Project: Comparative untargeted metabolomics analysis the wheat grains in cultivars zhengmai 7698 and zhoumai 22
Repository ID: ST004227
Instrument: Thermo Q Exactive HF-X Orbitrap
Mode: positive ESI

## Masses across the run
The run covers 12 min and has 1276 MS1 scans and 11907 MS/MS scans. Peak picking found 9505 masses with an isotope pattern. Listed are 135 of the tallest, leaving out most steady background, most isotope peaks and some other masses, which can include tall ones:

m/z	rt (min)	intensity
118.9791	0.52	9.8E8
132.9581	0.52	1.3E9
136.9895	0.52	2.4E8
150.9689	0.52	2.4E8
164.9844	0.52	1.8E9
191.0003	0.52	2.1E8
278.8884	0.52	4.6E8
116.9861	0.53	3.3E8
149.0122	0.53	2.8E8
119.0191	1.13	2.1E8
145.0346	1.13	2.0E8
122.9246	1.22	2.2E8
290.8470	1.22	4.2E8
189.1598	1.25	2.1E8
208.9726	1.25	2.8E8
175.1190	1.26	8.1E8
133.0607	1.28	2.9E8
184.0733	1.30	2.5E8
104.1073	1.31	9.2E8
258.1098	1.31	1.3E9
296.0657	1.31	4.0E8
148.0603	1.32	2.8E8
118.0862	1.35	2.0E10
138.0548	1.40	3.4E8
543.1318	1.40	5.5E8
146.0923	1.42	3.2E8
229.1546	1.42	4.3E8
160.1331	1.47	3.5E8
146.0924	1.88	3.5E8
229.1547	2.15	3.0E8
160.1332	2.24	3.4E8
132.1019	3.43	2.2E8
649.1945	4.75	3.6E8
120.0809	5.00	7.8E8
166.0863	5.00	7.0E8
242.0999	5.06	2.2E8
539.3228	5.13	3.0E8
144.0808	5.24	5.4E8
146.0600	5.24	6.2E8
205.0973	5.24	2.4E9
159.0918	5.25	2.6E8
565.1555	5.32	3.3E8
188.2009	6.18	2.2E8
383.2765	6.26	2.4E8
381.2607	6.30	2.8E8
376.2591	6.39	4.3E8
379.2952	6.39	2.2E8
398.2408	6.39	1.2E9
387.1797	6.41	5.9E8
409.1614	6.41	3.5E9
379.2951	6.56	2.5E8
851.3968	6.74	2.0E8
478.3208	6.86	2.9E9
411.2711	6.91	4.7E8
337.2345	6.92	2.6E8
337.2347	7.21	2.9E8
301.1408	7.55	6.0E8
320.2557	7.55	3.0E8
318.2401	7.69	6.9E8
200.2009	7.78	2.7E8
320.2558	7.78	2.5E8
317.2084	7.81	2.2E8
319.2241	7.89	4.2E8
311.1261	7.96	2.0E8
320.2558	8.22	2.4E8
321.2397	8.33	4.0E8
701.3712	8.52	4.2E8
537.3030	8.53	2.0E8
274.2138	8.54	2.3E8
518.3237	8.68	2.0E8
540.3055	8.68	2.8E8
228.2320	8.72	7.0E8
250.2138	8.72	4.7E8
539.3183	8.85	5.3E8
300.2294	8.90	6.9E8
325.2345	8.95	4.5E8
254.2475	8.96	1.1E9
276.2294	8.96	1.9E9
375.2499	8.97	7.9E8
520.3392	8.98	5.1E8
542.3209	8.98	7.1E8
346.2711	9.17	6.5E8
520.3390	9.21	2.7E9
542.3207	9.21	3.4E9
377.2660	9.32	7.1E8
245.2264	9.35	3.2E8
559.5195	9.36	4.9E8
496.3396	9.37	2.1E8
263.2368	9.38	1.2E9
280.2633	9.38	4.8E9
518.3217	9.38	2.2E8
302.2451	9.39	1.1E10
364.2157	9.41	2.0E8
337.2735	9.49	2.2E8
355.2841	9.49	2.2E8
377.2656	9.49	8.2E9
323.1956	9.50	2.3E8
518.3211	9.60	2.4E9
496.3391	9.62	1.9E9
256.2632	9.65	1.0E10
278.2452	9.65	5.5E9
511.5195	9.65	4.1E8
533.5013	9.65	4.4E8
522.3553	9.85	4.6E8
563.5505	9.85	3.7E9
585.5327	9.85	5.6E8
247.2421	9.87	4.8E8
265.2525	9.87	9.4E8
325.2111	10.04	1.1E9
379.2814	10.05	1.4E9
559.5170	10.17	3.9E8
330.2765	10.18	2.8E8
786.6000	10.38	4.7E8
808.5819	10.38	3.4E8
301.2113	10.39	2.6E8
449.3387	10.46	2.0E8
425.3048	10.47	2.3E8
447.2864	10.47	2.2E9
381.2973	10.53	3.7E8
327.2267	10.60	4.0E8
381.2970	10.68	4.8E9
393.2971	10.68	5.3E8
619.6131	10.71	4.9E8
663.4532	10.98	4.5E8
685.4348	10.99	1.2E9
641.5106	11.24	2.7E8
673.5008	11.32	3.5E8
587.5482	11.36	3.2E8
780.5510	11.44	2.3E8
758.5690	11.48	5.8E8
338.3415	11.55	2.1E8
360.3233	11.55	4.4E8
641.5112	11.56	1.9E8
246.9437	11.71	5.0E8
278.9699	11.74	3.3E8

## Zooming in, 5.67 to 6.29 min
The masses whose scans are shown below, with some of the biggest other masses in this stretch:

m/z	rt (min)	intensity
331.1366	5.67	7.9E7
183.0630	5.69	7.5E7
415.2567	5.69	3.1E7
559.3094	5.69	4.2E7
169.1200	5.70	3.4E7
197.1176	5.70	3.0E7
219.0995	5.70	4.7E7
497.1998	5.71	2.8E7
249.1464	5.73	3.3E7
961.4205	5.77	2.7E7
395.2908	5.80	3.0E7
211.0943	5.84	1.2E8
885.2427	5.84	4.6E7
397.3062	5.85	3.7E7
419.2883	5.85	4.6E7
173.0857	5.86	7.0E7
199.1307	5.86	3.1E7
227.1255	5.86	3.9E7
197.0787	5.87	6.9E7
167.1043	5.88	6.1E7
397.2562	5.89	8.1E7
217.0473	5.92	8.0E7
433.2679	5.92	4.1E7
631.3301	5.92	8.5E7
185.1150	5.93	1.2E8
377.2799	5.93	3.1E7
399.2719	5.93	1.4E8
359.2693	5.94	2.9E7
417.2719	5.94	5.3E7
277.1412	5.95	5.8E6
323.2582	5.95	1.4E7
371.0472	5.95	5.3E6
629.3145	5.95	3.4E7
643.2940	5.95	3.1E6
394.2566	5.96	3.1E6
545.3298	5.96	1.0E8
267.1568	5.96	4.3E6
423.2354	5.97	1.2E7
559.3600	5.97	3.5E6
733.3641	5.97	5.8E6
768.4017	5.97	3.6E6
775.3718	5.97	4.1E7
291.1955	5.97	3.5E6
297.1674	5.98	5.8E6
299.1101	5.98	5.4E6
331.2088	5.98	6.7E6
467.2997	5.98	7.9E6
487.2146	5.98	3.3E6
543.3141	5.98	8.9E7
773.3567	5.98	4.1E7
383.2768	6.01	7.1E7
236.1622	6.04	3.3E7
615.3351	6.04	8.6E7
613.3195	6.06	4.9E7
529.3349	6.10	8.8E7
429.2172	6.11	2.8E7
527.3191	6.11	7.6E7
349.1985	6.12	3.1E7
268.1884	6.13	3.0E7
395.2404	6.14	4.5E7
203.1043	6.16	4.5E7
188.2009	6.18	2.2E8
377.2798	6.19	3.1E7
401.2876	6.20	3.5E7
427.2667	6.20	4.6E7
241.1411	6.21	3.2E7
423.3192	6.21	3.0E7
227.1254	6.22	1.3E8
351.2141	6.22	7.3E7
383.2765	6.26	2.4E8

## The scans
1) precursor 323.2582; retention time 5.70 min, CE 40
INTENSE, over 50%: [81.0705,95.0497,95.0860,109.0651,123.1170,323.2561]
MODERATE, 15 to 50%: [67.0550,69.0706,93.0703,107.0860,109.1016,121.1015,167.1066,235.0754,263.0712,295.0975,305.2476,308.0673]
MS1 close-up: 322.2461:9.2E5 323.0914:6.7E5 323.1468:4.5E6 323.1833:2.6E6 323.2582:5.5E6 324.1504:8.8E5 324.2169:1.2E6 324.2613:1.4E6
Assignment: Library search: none. Formula: undetermined. Losses from the precursor: H2O to 305.2476. Low-mass fragments fit 123.1170 C9H15+, 109.0651 C7H9O+, 95.0860 C7H11+, 95.0497 C6H7O+, 81.0705 C6H9+. The spectrum may be mixed.

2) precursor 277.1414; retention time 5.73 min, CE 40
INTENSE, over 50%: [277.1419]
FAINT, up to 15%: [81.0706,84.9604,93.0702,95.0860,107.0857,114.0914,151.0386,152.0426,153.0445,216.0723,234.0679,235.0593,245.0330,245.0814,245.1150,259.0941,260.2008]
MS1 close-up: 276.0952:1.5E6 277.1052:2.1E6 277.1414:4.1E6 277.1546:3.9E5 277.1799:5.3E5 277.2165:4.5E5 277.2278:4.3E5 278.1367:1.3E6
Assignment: Composition C14H22NaO4+; not identified further. This scan alone may not settle the call. The spectrum may be mixed.

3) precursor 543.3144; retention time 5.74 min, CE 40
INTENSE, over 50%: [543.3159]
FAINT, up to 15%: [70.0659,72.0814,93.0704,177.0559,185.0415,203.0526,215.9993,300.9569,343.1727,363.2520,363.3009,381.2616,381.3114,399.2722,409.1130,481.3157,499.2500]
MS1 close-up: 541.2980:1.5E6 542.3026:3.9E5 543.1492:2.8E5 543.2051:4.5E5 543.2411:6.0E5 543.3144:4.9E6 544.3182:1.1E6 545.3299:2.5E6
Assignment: Likely formula C26H48O10 ([M+Na]+, ion C26H48NaO10+). Confidence 0.81.

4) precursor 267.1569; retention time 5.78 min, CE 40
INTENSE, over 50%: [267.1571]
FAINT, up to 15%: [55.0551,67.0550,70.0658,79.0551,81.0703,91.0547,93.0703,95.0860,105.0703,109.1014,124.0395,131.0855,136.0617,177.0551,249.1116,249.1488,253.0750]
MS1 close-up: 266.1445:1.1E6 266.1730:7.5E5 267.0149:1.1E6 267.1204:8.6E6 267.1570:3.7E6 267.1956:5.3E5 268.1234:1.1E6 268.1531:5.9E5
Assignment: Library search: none. Formula: undetermined. Low-mass fragments fit 109.1014 C8H13+, 95.0860 C7H11+, 81.0703 C6H9+, 70.0658 C4H8N+, 67.0550 C5H7+. The spectrum may be mixed.

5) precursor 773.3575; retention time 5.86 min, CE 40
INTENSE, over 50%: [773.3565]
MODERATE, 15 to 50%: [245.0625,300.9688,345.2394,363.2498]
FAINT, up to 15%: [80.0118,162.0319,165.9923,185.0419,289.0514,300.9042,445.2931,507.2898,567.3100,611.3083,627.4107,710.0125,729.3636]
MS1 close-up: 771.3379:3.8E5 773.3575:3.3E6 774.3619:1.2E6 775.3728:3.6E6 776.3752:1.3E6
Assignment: Tentative composition C35H58NaO17+. This scan alone may not settle the call.

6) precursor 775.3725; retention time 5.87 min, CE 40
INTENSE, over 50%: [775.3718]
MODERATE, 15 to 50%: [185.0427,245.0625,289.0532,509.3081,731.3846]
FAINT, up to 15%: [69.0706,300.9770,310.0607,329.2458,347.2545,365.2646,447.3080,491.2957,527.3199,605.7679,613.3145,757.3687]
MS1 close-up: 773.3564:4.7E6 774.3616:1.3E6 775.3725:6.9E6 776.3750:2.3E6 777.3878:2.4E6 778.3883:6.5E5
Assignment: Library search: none. Formula: undetermined. Losses from the precursor: CO2 to 731.3846. Low-mass fragments fit 69.0706 C5H9+.

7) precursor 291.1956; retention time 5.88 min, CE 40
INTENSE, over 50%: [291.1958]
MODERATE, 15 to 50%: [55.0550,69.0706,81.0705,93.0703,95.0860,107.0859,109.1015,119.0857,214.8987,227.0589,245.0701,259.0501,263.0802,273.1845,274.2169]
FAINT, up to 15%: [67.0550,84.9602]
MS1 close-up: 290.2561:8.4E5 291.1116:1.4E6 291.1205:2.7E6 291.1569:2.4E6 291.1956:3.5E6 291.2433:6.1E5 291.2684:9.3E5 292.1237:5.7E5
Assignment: Composition C18H27O3+; not identified further. Confidence 0.98. The spectrum may be mixed.

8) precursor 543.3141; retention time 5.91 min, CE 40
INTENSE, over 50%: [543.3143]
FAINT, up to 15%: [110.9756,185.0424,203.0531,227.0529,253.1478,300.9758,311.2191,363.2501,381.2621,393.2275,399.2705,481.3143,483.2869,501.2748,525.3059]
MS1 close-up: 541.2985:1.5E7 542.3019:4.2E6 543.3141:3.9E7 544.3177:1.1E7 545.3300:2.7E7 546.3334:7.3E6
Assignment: Likely formula C26H48O10 ([M+Na]+, ion C26H48NaO10+). Confidence 0.95.

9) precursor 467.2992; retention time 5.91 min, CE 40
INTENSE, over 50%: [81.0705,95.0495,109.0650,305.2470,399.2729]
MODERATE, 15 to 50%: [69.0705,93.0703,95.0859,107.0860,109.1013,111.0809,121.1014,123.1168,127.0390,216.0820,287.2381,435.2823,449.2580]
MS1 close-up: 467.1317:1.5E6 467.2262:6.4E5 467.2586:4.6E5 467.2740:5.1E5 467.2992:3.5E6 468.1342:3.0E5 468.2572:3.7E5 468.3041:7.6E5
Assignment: Tentative composition C26H43O7+. This ion alone may not settle the call. Confidence 0.61.

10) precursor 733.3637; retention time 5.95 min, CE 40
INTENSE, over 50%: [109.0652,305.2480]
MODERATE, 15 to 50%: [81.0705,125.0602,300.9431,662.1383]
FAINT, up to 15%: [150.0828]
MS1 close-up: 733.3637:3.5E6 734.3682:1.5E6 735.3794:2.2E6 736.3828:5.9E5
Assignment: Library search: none. Formula: undetermined. Low-mass fragments fit 125.0602 C7H9O2+, 109.0652 C7H9O+, 81.0705 C6H9+.

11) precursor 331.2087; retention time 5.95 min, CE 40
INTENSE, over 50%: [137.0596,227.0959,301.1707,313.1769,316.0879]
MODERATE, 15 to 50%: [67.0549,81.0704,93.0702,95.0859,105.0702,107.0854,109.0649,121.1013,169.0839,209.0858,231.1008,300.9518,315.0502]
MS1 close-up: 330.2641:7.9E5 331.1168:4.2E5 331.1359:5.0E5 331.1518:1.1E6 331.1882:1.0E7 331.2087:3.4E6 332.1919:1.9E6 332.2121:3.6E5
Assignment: Tentative composition C13H27N6O4+. The call may need more than this one scan. The spectrum may be mixed.

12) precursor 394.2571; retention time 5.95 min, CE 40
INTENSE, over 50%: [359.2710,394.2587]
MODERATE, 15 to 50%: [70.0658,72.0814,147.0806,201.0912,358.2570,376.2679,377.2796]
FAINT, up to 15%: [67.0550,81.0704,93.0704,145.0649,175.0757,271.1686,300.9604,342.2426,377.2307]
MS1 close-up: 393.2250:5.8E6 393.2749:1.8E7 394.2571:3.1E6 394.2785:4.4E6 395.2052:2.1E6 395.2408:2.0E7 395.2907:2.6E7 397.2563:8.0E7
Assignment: Tentative composition C20H37NNaO5+. This ion alone may not settle the call. The spectrum may be mixed.

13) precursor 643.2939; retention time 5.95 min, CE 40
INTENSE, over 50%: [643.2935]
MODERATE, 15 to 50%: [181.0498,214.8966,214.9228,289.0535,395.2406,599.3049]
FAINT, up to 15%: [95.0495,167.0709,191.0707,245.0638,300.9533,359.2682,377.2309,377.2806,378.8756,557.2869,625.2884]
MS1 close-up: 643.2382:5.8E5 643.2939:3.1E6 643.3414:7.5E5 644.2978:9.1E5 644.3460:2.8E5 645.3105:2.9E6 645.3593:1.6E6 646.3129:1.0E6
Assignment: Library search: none. Formula: undetermined. Losses from the precursor: CO2 to 599.3049. Low-mass fragments fit 95.0495 C6H7O+.

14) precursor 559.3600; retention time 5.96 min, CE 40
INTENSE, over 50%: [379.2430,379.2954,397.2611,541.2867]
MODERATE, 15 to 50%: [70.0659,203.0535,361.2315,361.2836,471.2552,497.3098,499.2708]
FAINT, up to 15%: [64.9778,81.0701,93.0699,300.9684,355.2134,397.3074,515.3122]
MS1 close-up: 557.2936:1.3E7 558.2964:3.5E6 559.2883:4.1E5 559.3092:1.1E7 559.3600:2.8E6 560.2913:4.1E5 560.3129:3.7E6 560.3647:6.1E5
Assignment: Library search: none. Formula: undetermined. Low-mass fragments fit 93.0699 C7H9+, 81.0701 C6H9+, 70.0659 C4H8N+. The spectrum may be mixed.

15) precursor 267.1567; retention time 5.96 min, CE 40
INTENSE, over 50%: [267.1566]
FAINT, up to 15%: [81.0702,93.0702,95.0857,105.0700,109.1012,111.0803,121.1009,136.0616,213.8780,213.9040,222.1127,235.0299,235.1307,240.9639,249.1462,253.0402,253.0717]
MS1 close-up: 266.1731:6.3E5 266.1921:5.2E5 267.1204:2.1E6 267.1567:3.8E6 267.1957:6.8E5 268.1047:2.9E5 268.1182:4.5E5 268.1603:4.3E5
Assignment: Tentative composition C13H24NaO4+. This ion alone may not settle the call. Confidence 0.82.

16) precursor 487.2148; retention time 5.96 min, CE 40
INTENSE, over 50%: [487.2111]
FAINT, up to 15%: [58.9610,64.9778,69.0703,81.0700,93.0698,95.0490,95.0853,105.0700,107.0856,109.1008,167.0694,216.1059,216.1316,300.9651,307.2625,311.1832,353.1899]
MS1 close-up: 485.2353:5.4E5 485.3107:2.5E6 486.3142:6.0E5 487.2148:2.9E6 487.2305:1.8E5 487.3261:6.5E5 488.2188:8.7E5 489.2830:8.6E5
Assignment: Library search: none. Formula: undetermined. Losses from the precursor: C6H8O6 to 311.1832. Low-mass fragments fit 109.1008 C8H13+, 95.0853 C7H11+, 93.0698 C7H9+, 81.0700 C6H9+, 69.0703 C5H9+.

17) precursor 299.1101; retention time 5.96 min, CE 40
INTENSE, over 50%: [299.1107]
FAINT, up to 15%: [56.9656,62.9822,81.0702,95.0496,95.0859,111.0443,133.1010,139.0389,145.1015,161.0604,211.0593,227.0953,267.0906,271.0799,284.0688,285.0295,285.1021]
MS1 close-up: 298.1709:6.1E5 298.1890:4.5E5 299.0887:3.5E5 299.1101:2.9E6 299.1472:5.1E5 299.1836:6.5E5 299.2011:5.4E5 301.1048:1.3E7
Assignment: Tentative composition C12H20NaO7+. Confidence 0.67.

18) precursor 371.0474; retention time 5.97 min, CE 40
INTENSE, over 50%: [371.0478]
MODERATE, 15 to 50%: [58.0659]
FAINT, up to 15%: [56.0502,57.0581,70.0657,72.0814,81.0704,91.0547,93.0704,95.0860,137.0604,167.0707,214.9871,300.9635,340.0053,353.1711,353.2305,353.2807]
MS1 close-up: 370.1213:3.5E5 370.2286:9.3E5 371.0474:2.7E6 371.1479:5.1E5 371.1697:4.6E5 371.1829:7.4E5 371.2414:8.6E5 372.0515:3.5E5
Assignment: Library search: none. Formula candidates: C12H11N4O10+, score 0.40; C13H15N4O5S2+, score 0.10. Low-mass fragments fit 93.0704 C7H9+, 81.0704 C6H9+, 72.0814 C4H10N+, 70.0657 C4H8N+, 58.0659 C3H8N+. The spectrum may be mixed.

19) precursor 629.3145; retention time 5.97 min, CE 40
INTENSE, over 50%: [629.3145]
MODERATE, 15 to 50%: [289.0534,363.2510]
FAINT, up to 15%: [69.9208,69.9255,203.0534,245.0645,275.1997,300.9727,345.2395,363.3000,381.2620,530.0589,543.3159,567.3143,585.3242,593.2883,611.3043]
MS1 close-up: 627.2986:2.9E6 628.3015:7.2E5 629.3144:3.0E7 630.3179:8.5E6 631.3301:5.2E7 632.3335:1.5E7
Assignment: Likely formula C29H50O13 ([M+Na]+, ion C29H50NaO13+). Confidence 0.73.

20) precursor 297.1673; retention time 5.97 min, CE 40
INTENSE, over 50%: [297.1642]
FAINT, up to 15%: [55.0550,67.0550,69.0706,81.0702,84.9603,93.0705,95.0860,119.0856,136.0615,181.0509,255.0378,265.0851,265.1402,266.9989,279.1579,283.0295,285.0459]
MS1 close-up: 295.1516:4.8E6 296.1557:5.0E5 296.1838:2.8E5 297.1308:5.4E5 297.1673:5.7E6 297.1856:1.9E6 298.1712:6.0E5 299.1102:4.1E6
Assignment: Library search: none. Formula: undetermined. Losses from the precursor: H2O to 279.1579. Low-mass fragments fit 95.0860 C7H11+, 93.0705 C7H9+, 81.0702 C6H9+, 69.0706 C5H9+, 67.0550 C5H7+.

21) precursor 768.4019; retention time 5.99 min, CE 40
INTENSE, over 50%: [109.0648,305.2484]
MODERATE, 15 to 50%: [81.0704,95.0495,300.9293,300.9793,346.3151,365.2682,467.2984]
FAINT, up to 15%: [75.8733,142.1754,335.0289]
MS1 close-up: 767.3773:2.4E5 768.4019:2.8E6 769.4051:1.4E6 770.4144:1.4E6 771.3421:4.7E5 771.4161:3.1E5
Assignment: Likely formula C35H58O17 ([M+NH4]+, ion C35H62NO17+). This ion alone may not settle the call. Confidence 0.77.

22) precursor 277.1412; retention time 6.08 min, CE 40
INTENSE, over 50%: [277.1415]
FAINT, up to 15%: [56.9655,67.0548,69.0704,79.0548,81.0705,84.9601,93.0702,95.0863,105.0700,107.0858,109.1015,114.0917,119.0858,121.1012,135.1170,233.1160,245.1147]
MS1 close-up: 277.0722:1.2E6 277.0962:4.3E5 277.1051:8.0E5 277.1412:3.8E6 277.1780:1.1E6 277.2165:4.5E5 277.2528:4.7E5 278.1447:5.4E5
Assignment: Likely formula C14H22O4 ([M+Na]+, ion C14H22NaO4+). Confidence 0.84. The spectrum may be mixed.

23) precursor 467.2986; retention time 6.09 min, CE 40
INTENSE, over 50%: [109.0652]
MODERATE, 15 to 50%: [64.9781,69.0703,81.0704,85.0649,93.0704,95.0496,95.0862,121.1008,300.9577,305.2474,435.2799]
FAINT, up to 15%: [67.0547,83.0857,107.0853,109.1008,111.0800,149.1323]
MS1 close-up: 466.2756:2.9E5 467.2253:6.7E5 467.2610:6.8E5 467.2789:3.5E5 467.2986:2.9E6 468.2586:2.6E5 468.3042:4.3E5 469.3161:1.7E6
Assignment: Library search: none. Formula candidates: C26H43O7+, score 0.14. Losses from the precursor: C6H10O5 to 305.2474. Low-mass fragments fit 109.0652 C7H9O+, 95.0862 C7H11+, 95.0496 C6H7O+, 93.0704 C7H9+, 81.0704 C6H9+.

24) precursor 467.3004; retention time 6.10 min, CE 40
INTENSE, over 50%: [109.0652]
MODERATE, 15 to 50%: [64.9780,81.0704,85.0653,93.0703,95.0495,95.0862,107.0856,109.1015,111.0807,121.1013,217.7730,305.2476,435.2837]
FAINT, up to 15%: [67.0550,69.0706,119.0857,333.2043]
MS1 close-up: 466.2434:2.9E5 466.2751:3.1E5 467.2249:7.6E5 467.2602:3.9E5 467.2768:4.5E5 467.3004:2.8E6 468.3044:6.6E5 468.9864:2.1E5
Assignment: Tentative composition C26H43O7+. This ion alone may not settle the call. Confidence 0.75.

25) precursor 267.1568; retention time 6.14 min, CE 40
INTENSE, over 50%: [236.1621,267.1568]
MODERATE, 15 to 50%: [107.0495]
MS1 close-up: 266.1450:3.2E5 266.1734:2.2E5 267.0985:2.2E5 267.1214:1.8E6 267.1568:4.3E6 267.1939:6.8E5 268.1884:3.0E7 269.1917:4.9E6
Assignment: Tentative composition C13H24NaO4+. This ion alone may not settle the call.

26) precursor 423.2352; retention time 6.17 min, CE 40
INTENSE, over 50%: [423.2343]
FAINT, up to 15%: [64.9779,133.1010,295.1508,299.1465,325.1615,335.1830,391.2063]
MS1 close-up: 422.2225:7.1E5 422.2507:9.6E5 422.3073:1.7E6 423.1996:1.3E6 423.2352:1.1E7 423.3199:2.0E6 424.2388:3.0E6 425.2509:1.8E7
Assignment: Tentative composition C21H36NaO7+.

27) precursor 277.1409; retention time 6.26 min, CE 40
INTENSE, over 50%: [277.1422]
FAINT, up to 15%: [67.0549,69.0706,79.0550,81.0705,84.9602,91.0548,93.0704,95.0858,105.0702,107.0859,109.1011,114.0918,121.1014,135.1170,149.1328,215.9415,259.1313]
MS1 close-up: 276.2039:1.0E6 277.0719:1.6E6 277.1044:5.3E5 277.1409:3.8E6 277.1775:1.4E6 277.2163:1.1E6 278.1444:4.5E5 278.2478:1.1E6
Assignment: Likely formula C14H22O4 ([M+Na]+, ion C14H22NaO4+). Confidence 0.89. The spectrum may be mixed.

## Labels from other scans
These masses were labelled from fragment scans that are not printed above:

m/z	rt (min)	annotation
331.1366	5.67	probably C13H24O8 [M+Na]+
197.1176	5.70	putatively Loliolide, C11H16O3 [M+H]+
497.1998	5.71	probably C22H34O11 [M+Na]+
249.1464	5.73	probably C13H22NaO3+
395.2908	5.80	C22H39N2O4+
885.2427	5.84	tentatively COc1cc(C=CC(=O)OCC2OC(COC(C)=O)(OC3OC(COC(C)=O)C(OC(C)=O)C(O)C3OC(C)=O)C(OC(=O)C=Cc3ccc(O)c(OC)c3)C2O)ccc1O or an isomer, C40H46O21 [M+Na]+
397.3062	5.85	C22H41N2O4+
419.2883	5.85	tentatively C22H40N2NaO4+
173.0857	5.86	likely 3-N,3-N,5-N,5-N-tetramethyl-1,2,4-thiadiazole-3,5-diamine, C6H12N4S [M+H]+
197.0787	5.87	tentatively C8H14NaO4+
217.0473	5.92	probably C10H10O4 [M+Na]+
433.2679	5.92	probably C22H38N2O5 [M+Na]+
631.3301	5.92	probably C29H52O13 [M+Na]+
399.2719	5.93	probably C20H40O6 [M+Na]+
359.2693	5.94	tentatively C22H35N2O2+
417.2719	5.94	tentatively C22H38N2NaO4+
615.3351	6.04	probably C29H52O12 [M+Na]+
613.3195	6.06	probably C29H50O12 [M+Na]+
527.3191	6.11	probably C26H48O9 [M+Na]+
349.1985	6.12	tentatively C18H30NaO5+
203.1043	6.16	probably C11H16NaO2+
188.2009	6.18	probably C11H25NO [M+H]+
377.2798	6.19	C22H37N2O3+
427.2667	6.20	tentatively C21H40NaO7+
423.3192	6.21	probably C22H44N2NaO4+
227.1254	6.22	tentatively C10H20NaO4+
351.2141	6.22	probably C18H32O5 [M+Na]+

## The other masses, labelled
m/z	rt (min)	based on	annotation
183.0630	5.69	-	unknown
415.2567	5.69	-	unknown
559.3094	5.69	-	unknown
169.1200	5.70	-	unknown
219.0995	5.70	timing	probably [M+Na]+ of the molecule that gives 197.1176 (putatively Loliolide)
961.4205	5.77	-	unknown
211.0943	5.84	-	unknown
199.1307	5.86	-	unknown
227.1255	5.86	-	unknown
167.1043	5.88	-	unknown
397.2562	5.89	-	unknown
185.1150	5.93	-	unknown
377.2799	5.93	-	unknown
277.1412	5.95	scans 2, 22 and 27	probably C14H22O4 [M+Na]+ (the spectrum may be mixed)
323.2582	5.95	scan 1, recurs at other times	unknown (perhaps background, or a peak's tail)
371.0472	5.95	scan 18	unknown
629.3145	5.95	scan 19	probably C29H50O13 [M+Na]+
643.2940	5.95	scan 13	unknown
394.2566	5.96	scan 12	tentatively C20H37NNaO5+ (the spectrum may be mixed)
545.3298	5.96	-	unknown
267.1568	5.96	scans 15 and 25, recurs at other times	tentatively C13H24NaO4+ (perhaps background, or a peak's tail)
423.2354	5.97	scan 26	tentatively C21H36NaO7+
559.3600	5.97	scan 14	unknown
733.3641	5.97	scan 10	unknown
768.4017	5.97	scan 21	probably C35H58O17 [M+NH4]+
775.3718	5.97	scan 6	unknown
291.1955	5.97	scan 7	C18H27O3+ (the spectrum may be mixed)
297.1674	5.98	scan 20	unknown
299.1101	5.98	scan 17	tentatively C12H20NaO7+
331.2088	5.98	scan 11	tentatively C13H27N6O4+ (the spectrum may be mixed)
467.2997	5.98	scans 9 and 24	tentatively C26H43O7+
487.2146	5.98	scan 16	unknown
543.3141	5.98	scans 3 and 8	probably C26H48O10 [M+Na]+
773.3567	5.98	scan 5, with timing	probably [M+Na]+ of the molecule that gives 768.4017 (C35H58O17)
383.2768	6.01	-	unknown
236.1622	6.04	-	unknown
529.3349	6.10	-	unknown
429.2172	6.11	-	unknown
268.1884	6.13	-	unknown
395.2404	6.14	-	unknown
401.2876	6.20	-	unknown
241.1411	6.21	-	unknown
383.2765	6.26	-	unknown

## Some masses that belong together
- At 5.70 min, 2 masses probably come from one molecule, putatively Loliolide (C11H16O3): 197.1176 [M+H]+ and 219.0995 [M+Na]+.
- At 5.97 min, 2 masses probably come from one molecule, C35H58O17: 768.4017 [M+NH4]+ and 773.3567 [M+Na]+.